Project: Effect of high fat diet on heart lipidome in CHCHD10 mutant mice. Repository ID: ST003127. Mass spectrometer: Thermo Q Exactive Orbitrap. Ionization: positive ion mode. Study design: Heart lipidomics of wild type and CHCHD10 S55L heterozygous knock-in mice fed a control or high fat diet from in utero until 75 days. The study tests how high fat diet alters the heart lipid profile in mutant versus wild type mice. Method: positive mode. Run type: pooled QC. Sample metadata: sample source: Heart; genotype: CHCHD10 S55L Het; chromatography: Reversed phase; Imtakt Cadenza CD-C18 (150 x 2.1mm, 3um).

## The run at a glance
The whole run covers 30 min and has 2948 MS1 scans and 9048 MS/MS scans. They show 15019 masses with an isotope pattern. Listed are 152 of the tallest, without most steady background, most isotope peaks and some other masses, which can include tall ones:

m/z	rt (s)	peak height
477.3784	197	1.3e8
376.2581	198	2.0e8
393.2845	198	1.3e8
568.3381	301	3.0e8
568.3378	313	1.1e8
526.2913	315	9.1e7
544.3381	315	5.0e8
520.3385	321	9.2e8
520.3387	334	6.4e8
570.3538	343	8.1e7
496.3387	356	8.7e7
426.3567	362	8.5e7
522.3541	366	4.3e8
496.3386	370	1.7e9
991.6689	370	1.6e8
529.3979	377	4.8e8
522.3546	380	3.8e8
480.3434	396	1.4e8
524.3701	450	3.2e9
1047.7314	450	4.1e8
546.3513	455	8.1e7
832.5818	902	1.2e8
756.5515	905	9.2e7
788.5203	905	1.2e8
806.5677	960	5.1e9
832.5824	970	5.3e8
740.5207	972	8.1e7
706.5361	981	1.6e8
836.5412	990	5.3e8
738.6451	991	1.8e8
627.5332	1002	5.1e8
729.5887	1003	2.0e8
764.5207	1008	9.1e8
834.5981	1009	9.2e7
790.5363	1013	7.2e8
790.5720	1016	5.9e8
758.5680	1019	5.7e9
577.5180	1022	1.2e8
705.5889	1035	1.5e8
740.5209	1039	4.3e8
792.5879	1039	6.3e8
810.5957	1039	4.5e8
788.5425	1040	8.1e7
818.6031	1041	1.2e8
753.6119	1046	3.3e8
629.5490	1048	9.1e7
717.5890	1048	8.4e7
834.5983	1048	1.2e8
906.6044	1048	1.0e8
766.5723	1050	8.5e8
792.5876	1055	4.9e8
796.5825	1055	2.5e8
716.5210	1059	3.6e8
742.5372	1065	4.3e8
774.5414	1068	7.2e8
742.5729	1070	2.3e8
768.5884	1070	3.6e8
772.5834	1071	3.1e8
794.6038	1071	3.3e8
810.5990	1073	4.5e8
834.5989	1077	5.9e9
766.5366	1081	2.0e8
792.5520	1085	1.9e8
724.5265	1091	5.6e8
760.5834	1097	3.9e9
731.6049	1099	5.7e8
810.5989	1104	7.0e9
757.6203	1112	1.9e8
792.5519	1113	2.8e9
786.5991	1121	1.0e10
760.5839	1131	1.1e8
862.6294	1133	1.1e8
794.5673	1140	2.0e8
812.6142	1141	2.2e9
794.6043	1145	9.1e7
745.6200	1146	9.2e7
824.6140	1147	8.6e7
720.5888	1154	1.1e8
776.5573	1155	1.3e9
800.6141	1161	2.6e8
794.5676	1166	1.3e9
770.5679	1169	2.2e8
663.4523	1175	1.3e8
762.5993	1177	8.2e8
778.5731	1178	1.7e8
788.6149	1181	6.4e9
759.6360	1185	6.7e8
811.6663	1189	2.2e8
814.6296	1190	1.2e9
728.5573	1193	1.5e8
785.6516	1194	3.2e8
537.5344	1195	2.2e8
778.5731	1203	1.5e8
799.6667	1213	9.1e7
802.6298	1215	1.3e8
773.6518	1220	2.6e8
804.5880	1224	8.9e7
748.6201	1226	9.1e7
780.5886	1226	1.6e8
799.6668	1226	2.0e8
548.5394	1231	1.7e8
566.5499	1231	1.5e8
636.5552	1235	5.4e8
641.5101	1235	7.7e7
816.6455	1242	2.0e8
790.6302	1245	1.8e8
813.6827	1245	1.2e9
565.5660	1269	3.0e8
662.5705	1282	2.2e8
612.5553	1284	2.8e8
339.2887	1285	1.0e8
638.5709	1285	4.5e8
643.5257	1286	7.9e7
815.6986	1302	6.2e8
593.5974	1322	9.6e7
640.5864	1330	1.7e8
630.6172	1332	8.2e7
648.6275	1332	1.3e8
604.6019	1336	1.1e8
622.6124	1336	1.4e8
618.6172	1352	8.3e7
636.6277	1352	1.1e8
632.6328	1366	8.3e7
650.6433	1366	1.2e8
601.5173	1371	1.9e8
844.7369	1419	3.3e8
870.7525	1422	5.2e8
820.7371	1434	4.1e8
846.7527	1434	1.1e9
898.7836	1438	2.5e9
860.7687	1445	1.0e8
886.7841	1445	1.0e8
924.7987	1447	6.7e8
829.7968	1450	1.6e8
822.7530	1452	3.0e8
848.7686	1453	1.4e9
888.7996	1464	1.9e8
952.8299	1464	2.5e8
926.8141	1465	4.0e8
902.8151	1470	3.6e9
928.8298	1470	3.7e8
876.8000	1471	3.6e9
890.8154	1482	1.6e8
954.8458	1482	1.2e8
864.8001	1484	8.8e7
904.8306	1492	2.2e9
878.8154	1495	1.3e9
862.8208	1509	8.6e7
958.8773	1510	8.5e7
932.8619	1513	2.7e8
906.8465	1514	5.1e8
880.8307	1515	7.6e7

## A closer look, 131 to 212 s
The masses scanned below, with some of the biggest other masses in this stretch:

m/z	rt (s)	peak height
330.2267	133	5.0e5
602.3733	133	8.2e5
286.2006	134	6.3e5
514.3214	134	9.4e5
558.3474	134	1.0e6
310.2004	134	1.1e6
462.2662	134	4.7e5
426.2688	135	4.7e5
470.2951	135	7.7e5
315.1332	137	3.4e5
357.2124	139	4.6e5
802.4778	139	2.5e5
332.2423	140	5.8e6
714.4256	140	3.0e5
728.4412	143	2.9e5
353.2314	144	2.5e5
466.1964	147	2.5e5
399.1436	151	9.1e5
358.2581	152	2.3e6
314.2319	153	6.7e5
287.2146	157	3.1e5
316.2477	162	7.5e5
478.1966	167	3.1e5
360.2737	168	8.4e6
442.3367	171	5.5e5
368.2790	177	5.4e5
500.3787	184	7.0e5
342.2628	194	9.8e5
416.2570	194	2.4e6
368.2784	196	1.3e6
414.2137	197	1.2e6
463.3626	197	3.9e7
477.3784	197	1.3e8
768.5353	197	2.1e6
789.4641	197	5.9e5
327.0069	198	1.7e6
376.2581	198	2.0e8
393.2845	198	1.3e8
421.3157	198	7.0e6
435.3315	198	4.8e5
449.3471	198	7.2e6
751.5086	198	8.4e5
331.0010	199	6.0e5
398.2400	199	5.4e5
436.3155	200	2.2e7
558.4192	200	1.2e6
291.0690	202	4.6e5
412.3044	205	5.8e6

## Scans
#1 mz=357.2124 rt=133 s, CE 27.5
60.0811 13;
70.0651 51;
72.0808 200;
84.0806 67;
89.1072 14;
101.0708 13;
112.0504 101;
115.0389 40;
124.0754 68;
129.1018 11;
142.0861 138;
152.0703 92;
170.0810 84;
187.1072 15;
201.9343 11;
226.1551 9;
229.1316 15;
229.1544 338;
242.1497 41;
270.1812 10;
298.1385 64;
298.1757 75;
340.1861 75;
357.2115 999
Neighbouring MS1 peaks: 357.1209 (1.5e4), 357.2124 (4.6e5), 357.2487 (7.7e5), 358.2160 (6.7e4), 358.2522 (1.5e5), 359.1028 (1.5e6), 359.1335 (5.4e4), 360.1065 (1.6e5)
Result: Best ion formula, uncertain: C16H29N4O5+. The spectrum may be mixed.
Peaks: 357.2115 C16H29N4O5+ precursor; 340.1861 C16H26N3O5+ (NH3 lost); 298.1757 C14H24N3O4+ (C2H5NO lost); 298.1385 C13H20N3O5+ (C3H9N lost); 242.1497 C11H20N3O3+; 229.1544 C11H21N2O3+; 187.1072 C8H15N2O3+; 170.0810 C8H12NO3+; 152.0703 C8H10NO2+; 142.0861 C7H12NO2+; 124.0754 C7H10NO+; 115.0389 C5H7O3+; 112.0504 C4H6N3O+; 89.1072 C4H13N2+; 84.0806 C5H10N+; 72.0808 C4H10N+; 70.0651 C4H8N+

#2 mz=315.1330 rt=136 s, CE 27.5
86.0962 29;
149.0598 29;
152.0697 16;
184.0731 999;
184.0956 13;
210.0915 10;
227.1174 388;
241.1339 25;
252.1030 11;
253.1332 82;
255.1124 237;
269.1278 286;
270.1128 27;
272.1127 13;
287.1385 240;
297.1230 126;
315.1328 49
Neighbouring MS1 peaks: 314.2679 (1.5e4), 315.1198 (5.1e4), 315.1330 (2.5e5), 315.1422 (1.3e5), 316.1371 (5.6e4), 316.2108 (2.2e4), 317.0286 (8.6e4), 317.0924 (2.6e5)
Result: Formula only (level 4): C17H18N2O4, [M+H]+.
Peaks: 315.1328 C17H19N2O4+ precursor; 297.1230 C17H17N2O3+ (H2O lost); 287.1385 C16H19N2O3+ (CO lost); 269.1278 C16H17N2O2+ (CH2O2 lost); 255.1124 C15H15N2O2+ (C2H4O2 lost); 253.1332 C16H17N2O+ (CH2O3 lost); 227.1174 C14H15N2O+ (C3H4O3 lost)

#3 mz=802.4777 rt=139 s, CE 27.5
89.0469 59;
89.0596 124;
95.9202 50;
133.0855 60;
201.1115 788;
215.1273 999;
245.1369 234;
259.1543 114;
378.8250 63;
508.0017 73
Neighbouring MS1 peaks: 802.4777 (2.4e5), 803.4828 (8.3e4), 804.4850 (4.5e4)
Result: Ion C37H72NO17+, likely [M+NH4]+ of C37H68O17; structure open. Class: Carboxylic acids and derivatives.
Peaks: 259.1543 C13H23O5+; 215.1273 C11H19O4+; 201.1115 C10H17O4+; 133.0855 C6H13O3+; 89.0596 C4H9O2+
Ranked candidates for C37H68O17 [M+NH4]+: O=C(O)CCCCCCCC(=O)OCCOCCOCCOCCOCCOCCOCCOCCOCCOCCOC(=O)CCCCCCC(=O)O (in silico) 0.20; not listed 0.80

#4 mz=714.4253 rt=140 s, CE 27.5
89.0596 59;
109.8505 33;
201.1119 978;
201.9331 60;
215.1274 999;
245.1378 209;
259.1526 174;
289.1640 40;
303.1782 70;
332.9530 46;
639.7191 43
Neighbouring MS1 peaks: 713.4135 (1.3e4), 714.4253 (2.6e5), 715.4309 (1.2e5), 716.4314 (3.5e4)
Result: Ion C33H64NO15+, likely [M+NH4]+ of C33H60O15; structure open. Class: Carboxylic acids and derivatives.
Peaks: 289.1640 C14H25O6+; 245.1378 C12H21O5+; 215.1274 C11H19O4+; 201.1119 C10H17O4+; 89.0596 C4H9O2+
Ranked candidates for C33H60O15 [M+NH4]+: O=C(O)CCCCCCCC(=O)OCCOCCOCCOCCOCCOCCOCCOCCOC(=O)CCCCCCC(=O)O (in silico) 0.17; not listed 0.83

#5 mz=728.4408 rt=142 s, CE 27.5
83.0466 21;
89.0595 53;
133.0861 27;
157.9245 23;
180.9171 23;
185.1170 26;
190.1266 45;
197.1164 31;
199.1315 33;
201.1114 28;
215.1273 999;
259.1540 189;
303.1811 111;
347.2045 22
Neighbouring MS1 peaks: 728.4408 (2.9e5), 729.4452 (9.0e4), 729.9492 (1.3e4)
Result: Ion C34H66NO15+, likely [M+NH4]+ of C34H62O15; structure open.
Peaks: 259.1540 C13H23O5+; 215.1273 C11H19O4+; 89.0595 C4H9O2+
Ranked candidates for C34H62O15 [M+NH4]+: O=C(O)CCCCCCCC(=O)OCCOCCOCCOCCOCCOCCOCCOCCOC(=O)CCCCCCCC(=O)O (in silico) 0.15; not listed 0.85

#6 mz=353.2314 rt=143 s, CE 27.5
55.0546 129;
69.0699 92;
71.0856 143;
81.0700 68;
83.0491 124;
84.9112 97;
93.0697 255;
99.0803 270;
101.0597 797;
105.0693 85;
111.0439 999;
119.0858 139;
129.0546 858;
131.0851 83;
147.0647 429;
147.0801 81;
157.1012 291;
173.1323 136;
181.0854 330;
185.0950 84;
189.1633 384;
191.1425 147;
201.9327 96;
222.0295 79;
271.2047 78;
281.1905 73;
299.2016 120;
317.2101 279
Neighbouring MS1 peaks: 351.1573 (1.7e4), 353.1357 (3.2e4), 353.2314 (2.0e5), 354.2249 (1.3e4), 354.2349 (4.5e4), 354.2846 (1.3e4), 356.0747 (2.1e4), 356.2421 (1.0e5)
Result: The ion is C20H33O5+.
Peaks: 317.2101 C20H29O3+ (2 H2O lost); 281.1905 C20H25O+; 271.2047 C19H27O+; 191.1425 C13H19O+; 189.1633 C14H21+; 185.0950 C13H13O+; 181.0854 C10H13O3+; 173.1323 C13H17+; 157.1012 C12H13+; 147.0801 C10H11O+; 147.0647 C6H11O4+; 131.0851 C10H11+; 129.0546 C6H9O3+; 119.0858 C9H11+; 111.0439 C6H7O2+; 105.0693 C8H9+; 101.0597 C5H9O2+; 99.0803 C6H11O+; 93.0697 C7H9+; 83.0491 C5H7O+; 81.0700 C6H9+; 71.0856 C5H11+; 69.0699 C5H9+; 55.0546 C4H7+

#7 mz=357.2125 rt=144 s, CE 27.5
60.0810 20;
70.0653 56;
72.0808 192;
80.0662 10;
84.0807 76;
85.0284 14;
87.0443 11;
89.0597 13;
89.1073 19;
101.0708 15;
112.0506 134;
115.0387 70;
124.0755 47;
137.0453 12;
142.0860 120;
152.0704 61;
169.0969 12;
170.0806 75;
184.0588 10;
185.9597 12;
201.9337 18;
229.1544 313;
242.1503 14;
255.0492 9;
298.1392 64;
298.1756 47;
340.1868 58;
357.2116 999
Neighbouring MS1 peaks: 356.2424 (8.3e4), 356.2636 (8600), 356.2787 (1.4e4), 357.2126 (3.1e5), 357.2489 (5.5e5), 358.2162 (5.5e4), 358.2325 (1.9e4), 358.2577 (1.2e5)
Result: Best ion formula, uncertain: C16H29N4O5+. The spectrum may be mixed.
Peaks: 357.2116 C16H29N4O5+ precursor; 340.1868 C16H26N3O5+ (NH3 lost); 298.1756 C14H24N3O4+ (C2H5NO lost); 298.1392 C13H20N3O5+ (C3H9N lost); 242.1503 C11H20N3O3+; 229.1544 C11H21N2O3+; 170.0806 C8H12NO3+; 152.0704 C8H10NO2+; 142.0860 C7H12NO2+; 124.0755 C7H10NO+; 115.0387 C5H7O3+; 112.0506 C4H6N3O+; 101.0708 C4H9N2O+; 89.1073 C4H13N2+; 89.0597 C4H9O2+; 85.0284 C4H5O2+; 84.0807 C5H10N+; 72.0808 C4H10N+; 70.0653 C4H8N+; 60.0810 C3H10N+

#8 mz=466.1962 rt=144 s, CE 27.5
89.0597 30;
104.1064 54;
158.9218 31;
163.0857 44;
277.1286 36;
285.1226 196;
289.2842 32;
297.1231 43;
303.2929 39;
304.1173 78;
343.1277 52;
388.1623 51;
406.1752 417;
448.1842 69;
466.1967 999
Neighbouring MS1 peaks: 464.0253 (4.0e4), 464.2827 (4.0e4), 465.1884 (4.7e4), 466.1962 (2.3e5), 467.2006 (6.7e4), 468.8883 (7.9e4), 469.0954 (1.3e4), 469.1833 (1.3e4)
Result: Best ion formula, uncertain: C25H28N3O6+.
Peaks: 466.1967 C25H28N3O6+ precursor; 406.1752 C23H24N3O4+ (C2H4O2 lost); 388.1623 C20H24N2O6+•; 343.1277 C18H19N2O5+; 304.1173 C16H18NO5+; 297.1231 C17H17N2O3+; 285.1226 C16H17N2O3+; 163.0857 C9H11N2O+; 104.1064 C5H14NO+
Ranked candidates for C25H27N3O6 [M+H]+: Uroerythrin, C=CC1=C(C)C(=O)N=C1C=c1[nH]c(=Cc2[nH]c(O)c(C)c2CCC(=O)O)c(CCC(=O)O)c1C 0.29; C=CC1=C(C)C(=O)NC1=Cc1[nH]c(C=C2NC(=O)C(C)=C2CCC(=O)O)c(CCC(=O)O)c1C 0.13; C=CC1=C(C)C(=Cc2[nH]c(C=C3NC(=O)C(C)=C3CCC(=O)O)c(CCC(=O)O)c2C)NC1=O 0.13; C=CC1=C(C)C(C=c2[nH]c(=Cc3[nH]c(O)c(C)c3CCC(=O)O)c(CCC(=O)O)c2C)=NC1=O 0.08; not listed 0.37

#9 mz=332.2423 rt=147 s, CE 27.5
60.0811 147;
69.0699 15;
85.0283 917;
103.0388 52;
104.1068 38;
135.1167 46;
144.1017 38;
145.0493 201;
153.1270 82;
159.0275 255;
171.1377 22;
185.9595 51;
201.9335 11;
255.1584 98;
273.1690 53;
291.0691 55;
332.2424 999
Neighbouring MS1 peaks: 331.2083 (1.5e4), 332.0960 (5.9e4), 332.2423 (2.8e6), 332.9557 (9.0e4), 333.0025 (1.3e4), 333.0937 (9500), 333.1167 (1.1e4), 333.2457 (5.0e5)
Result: Level 3: CAR 10:0;O | C17H33NO5 | [M+H]+.
Peaks: 332.2424 C17H34NO5+ precursor; 273.1690 C14H25O5+ (C3H9N lost); 255.1584 C14H23O4+; 153.1270 C10H17O+; 145.0493 C6H9O4+; 144.1017 C7H14NO2+; 135.1167 C10H15+; 104.1068 C5H14NO+; 103.0388 C4H7O3+; 85.0283 C4H5O2+; 60.0811 C3H10N+

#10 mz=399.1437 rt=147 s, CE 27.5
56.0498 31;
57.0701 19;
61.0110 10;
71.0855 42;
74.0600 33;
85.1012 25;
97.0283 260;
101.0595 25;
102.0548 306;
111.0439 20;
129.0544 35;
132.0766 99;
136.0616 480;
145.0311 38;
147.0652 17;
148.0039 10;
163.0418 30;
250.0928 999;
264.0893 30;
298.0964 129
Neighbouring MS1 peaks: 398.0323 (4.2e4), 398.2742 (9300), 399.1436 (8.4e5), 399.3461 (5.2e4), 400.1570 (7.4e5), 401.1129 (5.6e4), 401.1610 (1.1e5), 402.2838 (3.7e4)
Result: Level 2: S-adenosyl-L-methionine | C15H22N6O5S | [M+H]+ | C[S+](CCC(N)C(=O)[O-])CC1OC(n2cnc3c(N)ncnc32)C(O)C1O. Belongs to Nucleosides, nucleotides, and analogues / 5-deoxyribonucleosides.
Peaks: 298.0964 C11H16N5O3S+; 264.0893 C10H18NO5S+ (piece *C1OC(C[S+](C)CCC(N)C(=O)[O-])C(O)C1O); 250.0928 C10H12N5O3+ (piece *CC1OC(n2cnc3c(N)ncnc32)C(O)C1O); 163.0418 C6H11O3S+; 145.0311 C6H9O2S+; 136.0616 C5H6N5+ protonated adenine; 102.0548 C4H8NO2+; 97.0283 C5H5O2+; 74.0600 C3H8NO+; 61.0110 C2H5S+; 56.0498 C3H6N+

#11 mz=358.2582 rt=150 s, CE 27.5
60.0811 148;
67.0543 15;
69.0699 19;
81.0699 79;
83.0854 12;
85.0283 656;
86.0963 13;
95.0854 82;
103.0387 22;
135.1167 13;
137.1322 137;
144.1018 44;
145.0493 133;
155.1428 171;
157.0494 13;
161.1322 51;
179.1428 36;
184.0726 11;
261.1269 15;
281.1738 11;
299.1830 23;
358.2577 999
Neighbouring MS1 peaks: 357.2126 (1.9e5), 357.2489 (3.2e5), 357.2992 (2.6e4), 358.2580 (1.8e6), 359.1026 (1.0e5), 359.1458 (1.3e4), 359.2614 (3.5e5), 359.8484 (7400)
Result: CAR 12:1;O, C19H35NO5, [M+H]+; acylcarnitine by its class-specific fragments.
Peaks: 358.2577 C19H36NO5+ precursor; 179.1428 C12H19O+; 161.1322 C12H17+; 155.1428 C10H19O+; 145.0493 C6H9O4+; 144.1018 C7H14NO2+; 137.1322 C10H17+; 95.0854 C7H11+; 85.0283 C4H5O2+; 81.0699 C6H9+; 60.0811 C3H10N+

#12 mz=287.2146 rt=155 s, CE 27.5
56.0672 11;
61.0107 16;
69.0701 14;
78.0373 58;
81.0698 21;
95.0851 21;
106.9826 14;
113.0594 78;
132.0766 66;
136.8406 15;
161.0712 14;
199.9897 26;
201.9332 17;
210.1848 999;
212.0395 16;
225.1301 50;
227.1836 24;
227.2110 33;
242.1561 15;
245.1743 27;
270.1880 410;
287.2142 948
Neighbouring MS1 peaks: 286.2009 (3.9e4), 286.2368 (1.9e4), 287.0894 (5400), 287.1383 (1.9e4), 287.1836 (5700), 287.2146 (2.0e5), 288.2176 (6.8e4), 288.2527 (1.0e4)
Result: Best ion formula, uncertain: C15H31N2OS+.
Peaks: 287.2142 C15H31N2OS+ precursor; 270.1880 C15H28NOS+ (NH3 lost); 210.1848 C13H24NO+ (C2H7NS lost); 78.0373 C2H8NS+

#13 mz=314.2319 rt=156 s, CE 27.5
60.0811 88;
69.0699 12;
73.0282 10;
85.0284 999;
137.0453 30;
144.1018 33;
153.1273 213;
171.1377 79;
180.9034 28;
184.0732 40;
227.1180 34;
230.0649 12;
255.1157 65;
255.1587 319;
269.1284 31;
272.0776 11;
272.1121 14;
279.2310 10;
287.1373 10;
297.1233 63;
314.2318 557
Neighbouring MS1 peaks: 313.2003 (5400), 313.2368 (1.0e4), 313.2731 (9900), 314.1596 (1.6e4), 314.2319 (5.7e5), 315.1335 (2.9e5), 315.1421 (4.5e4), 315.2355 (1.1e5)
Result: Level 3: CAR 10:1 | C17H31NO4 | [M+H]+.
Peaks: 314.2318 C17H32NO4+ precursor; 255.1587 C14H23O4+ (C3H9N lost); 171.1377 C10H19O2+; 153.1273 C10H17O+; 85.0284 C4H5O2+; 60.0811 C3H10N+

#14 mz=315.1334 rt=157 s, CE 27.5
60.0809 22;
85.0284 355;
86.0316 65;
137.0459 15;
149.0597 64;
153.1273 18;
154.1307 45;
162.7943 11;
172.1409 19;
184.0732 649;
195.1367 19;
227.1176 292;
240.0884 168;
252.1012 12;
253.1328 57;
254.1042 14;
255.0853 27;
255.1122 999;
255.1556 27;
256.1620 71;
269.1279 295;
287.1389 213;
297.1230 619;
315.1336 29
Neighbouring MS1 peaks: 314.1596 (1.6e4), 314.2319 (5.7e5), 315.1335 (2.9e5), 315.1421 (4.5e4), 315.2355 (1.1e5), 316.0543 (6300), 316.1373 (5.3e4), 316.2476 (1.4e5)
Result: C17H19N2O4+ fits the precursor's mass; [M+H]+ of C17H18N2O4. Structure not assigned.
Peaks: 315.1336 C17H19N2O4+ precursor; 297.1230 C17H17N2O3+ (H2O lost); 287.1389 C16H19N2O3+ (CO lost); 269.1279 C16H17N2O2+ (CH2O2 lost); 255.1122 C15H15N2O2+ (C2H4O2 lost); 253.1328 C16H17N2O+ (CH2O3 lost); 240.0884 C14H12N2O2+•; 227.1176 C14H15N2O+ (C3H4O3 lost); 149.0597 C9H9O2+; 85.0284 C4H5O2+

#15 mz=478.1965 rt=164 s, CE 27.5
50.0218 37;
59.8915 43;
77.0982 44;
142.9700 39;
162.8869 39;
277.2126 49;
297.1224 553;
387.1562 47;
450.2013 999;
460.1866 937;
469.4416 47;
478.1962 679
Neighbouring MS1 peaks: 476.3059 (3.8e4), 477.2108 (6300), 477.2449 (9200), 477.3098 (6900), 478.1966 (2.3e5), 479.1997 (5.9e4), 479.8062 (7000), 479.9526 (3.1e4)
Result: The ion is C26H28N3O6+.
Peaks: 478.1962 C26H28N3O6+ precursor; 460.1866 C26H26N3O5+ (H2O lost); 450.2013 C25H28N3O5+ (CO lost); 297.1224 C17H17N2O3+

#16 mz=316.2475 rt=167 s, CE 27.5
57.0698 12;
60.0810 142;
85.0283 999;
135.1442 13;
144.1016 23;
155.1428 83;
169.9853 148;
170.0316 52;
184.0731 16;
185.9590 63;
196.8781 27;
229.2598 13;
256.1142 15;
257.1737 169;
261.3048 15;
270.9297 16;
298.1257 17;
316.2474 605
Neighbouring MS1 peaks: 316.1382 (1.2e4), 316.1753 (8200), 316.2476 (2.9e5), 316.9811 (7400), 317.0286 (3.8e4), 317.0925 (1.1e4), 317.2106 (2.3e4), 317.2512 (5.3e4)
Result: Lipid CAR 10:0 (C17H33NO4, [M+H]+), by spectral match. Compound class: acylcarnitine.
Peaks: 316.2474 C17H34NO4+ precursor; 257.1737 C14H25O4+ (C3H9N lost); 155.1428 C10H19O+; 144.1016 C7H14NO2+; 85.0283 C4H5O2+; 60.0810 C3H10N+

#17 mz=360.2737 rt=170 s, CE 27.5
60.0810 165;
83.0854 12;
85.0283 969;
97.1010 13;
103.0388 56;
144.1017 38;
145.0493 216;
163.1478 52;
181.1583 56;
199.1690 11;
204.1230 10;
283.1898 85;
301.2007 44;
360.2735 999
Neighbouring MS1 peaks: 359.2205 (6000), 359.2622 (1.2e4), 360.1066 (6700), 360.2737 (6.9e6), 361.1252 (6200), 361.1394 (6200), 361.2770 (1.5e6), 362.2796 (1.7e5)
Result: CAR 12:0;O, C19H37NO5, [M+H]+; acylcarnitine by its class-specific fragments.
Peaks: 360.2735 C19H38NO5+ precursor; 301.2007 C16H29O5+ (C3H9N lost); 283.1898 C16H27O4+; 181.1583 C12H21O+; 163.1478 C12H19+; 145.0493 C6H9O4+; 103.0388 C4H7O3+; 85.0283 C4H5O2+; 60.0810 C3H10N+

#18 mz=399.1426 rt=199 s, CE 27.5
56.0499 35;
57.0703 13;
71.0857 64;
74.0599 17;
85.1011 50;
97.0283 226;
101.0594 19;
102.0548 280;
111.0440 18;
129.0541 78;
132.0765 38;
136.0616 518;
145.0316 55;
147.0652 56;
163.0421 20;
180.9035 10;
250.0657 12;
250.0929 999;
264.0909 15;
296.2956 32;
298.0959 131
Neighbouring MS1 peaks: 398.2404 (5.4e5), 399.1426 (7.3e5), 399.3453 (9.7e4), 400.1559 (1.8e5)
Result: [M]+ of S-adenosyl-L-methionine (C15H23N6O5S); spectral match. C[S+](CCC(N)C(=O)O)CC1OC(n2cnc3c(N)ncnc32)C(O)C1O. Compound class: Nucleosides, nucleotides, and analogues / 5-deoxyribonucleosides.
Peaks: 298.0959 C11H16N5O3S+; 264.0909 C11H14N5OS+; 250.0929 C10H12N5O3+ (piece *CC1OC(n2cnc3c(N)ncnc32)C(O)C1O); 163.0421 C6H11O3S+; 145.0316 C6H9O2S+; 136.0616 C5H6N5+ protonated adenine; 102.0548 C4H8NO2+ (piece *CCC(N)C(=O)O); 97.0283 C5H5O2+; 56.0499 C3H6N+

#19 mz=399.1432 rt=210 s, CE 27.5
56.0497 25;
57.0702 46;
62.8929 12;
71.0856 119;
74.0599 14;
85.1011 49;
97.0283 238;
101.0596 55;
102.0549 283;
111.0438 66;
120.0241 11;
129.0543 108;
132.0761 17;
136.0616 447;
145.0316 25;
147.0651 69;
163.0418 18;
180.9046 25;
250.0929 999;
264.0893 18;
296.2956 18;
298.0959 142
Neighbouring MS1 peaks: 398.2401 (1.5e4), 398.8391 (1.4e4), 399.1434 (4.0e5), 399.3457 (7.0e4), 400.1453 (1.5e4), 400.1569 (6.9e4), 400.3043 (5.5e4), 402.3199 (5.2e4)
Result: Putatively S-adenosyl-L-methionine (C15H22N6O5S, [M+H]+): C[S+](CCC(N)C(=O)[O-])CC1OC(n2cnc3c(N)ncnc32)C(O)C1O. Compound class: Nucleosides, nucleotides, and analogues > 5-deoxyribonucleosides.
Peaks: 298.0959 C11H16N5O3S+; 264.0893 C10H18NO5S+ (piece *C1OC(C[S+](C)CCC(N)C(=O)[O-])C(O)C1O); 250.0929 C10H12N5O3+ (piece *CC1OC(n2cnc3c(N)ncnc32)C(O)C1O); 163.0418 C6H11O3S+; 145.0316 C6H9O2S+; 136.0616 C5H6N5+ protonated adenine; 111.0438 C6H7O2+; 102.0549 C4H8NO2+; 97.0283 C5H5O2+; 74.0599 C3H8NO+; 71.0856 C5H11+; 57.0702 C4H9+; 56.0497 C3H6N+

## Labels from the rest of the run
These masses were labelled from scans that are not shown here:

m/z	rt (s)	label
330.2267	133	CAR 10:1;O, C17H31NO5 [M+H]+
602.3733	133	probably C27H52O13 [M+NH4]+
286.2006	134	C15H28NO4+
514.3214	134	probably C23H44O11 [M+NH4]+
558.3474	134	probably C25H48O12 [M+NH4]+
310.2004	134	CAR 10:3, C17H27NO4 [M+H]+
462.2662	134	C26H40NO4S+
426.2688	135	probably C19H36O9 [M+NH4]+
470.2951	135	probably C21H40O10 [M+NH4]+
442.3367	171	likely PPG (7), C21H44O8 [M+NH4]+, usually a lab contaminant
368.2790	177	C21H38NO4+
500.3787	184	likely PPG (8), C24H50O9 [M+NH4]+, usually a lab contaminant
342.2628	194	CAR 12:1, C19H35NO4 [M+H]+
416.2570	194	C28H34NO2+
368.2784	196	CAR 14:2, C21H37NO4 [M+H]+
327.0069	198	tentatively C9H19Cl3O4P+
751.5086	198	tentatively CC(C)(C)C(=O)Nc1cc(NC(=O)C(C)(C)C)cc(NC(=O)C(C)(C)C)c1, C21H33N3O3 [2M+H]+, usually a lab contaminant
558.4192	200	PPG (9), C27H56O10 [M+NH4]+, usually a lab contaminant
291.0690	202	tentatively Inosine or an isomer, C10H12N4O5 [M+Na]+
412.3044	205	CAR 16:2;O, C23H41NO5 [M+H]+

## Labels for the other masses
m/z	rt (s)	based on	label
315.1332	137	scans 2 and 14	probably C17H18N2O4 [M+H]+
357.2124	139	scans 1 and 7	tentatively C16H29N4O5+ (the spectrum may be mixed)
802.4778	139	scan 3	probably C37H68O17 [M+NH4]+
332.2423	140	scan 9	CAR 10:0;O, C17H33NO5 [M+H]+
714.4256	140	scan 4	probably C33H60O15 [M+NH4]+
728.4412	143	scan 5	probably C34H62O15 [M+NH4]+
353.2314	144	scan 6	C20H33O5+
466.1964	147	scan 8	tentatively C25H28N3O6+
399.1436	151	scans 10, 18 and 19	putatively S-adenosyl-L-methionine, C15H22N6O5S [M+H]+
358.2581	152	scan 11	CAR 12:1;O, C19H35NO5 [M+H]+
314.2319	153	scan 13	CAR 10:1, C17H31NO4 [M+H]+
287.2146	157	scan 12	tentatively C15H31N2OS+
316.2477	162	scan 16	putatively CAR 10:0, C17H33NO4 [M+H]+
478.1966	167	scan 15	C26H28N3O6+
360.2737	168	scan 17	CAR 12:0;O, C19H37NO5 [M+H]+
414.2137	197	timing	probably [M+K]+ of the molecule that gives 751.5086 (C21H33N3O3), usually a lab contaminant
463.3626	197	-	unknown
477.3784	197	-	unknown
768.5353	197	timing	probably [2M+NH4]+ of the molecule that gives 751.5086 (C21H33N3O3), usually a lab contaminant
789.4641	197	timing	probably [2M+K]+ of the molecule that gives 751.5086 (C21H33N3O3), usually a lab contaminant
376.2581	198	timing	probably [M+H]+ of the molecule that gives 751.5086 (C21H33N3O3), usually a lab contaminant
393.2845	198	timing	probably [M+NH4]+ of the molecule that gives 751.5086 (C21H33N3O3), usually a lab contaminant
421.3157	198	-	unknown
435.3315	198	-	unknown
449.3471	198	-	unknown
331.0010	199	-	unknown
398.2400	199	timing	probably [M+Na]+ of the molecule that gives 751.5086 (C21H33N3O3), usually a lab contaminant
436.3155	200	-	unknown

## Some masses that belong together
- At 198 s, 7 masses probably come from one molecule, tentatively CC(C)(C)C(=O)Nc1cc(NC(=O)C(C)(C)C)cc(NC(=O)C(C)(C)C)c1 (C21H33N3O3), usually a lab contaminant: 751.5086 [2M+H]+, 376.2581 [M+H]+, 398.2400 [M+Na]+, 393.2845 [M+NH4]+, 414.2137 [M+K]+, 768.5353 [2M+NH4]+ and 789.4641 [2M+K]+.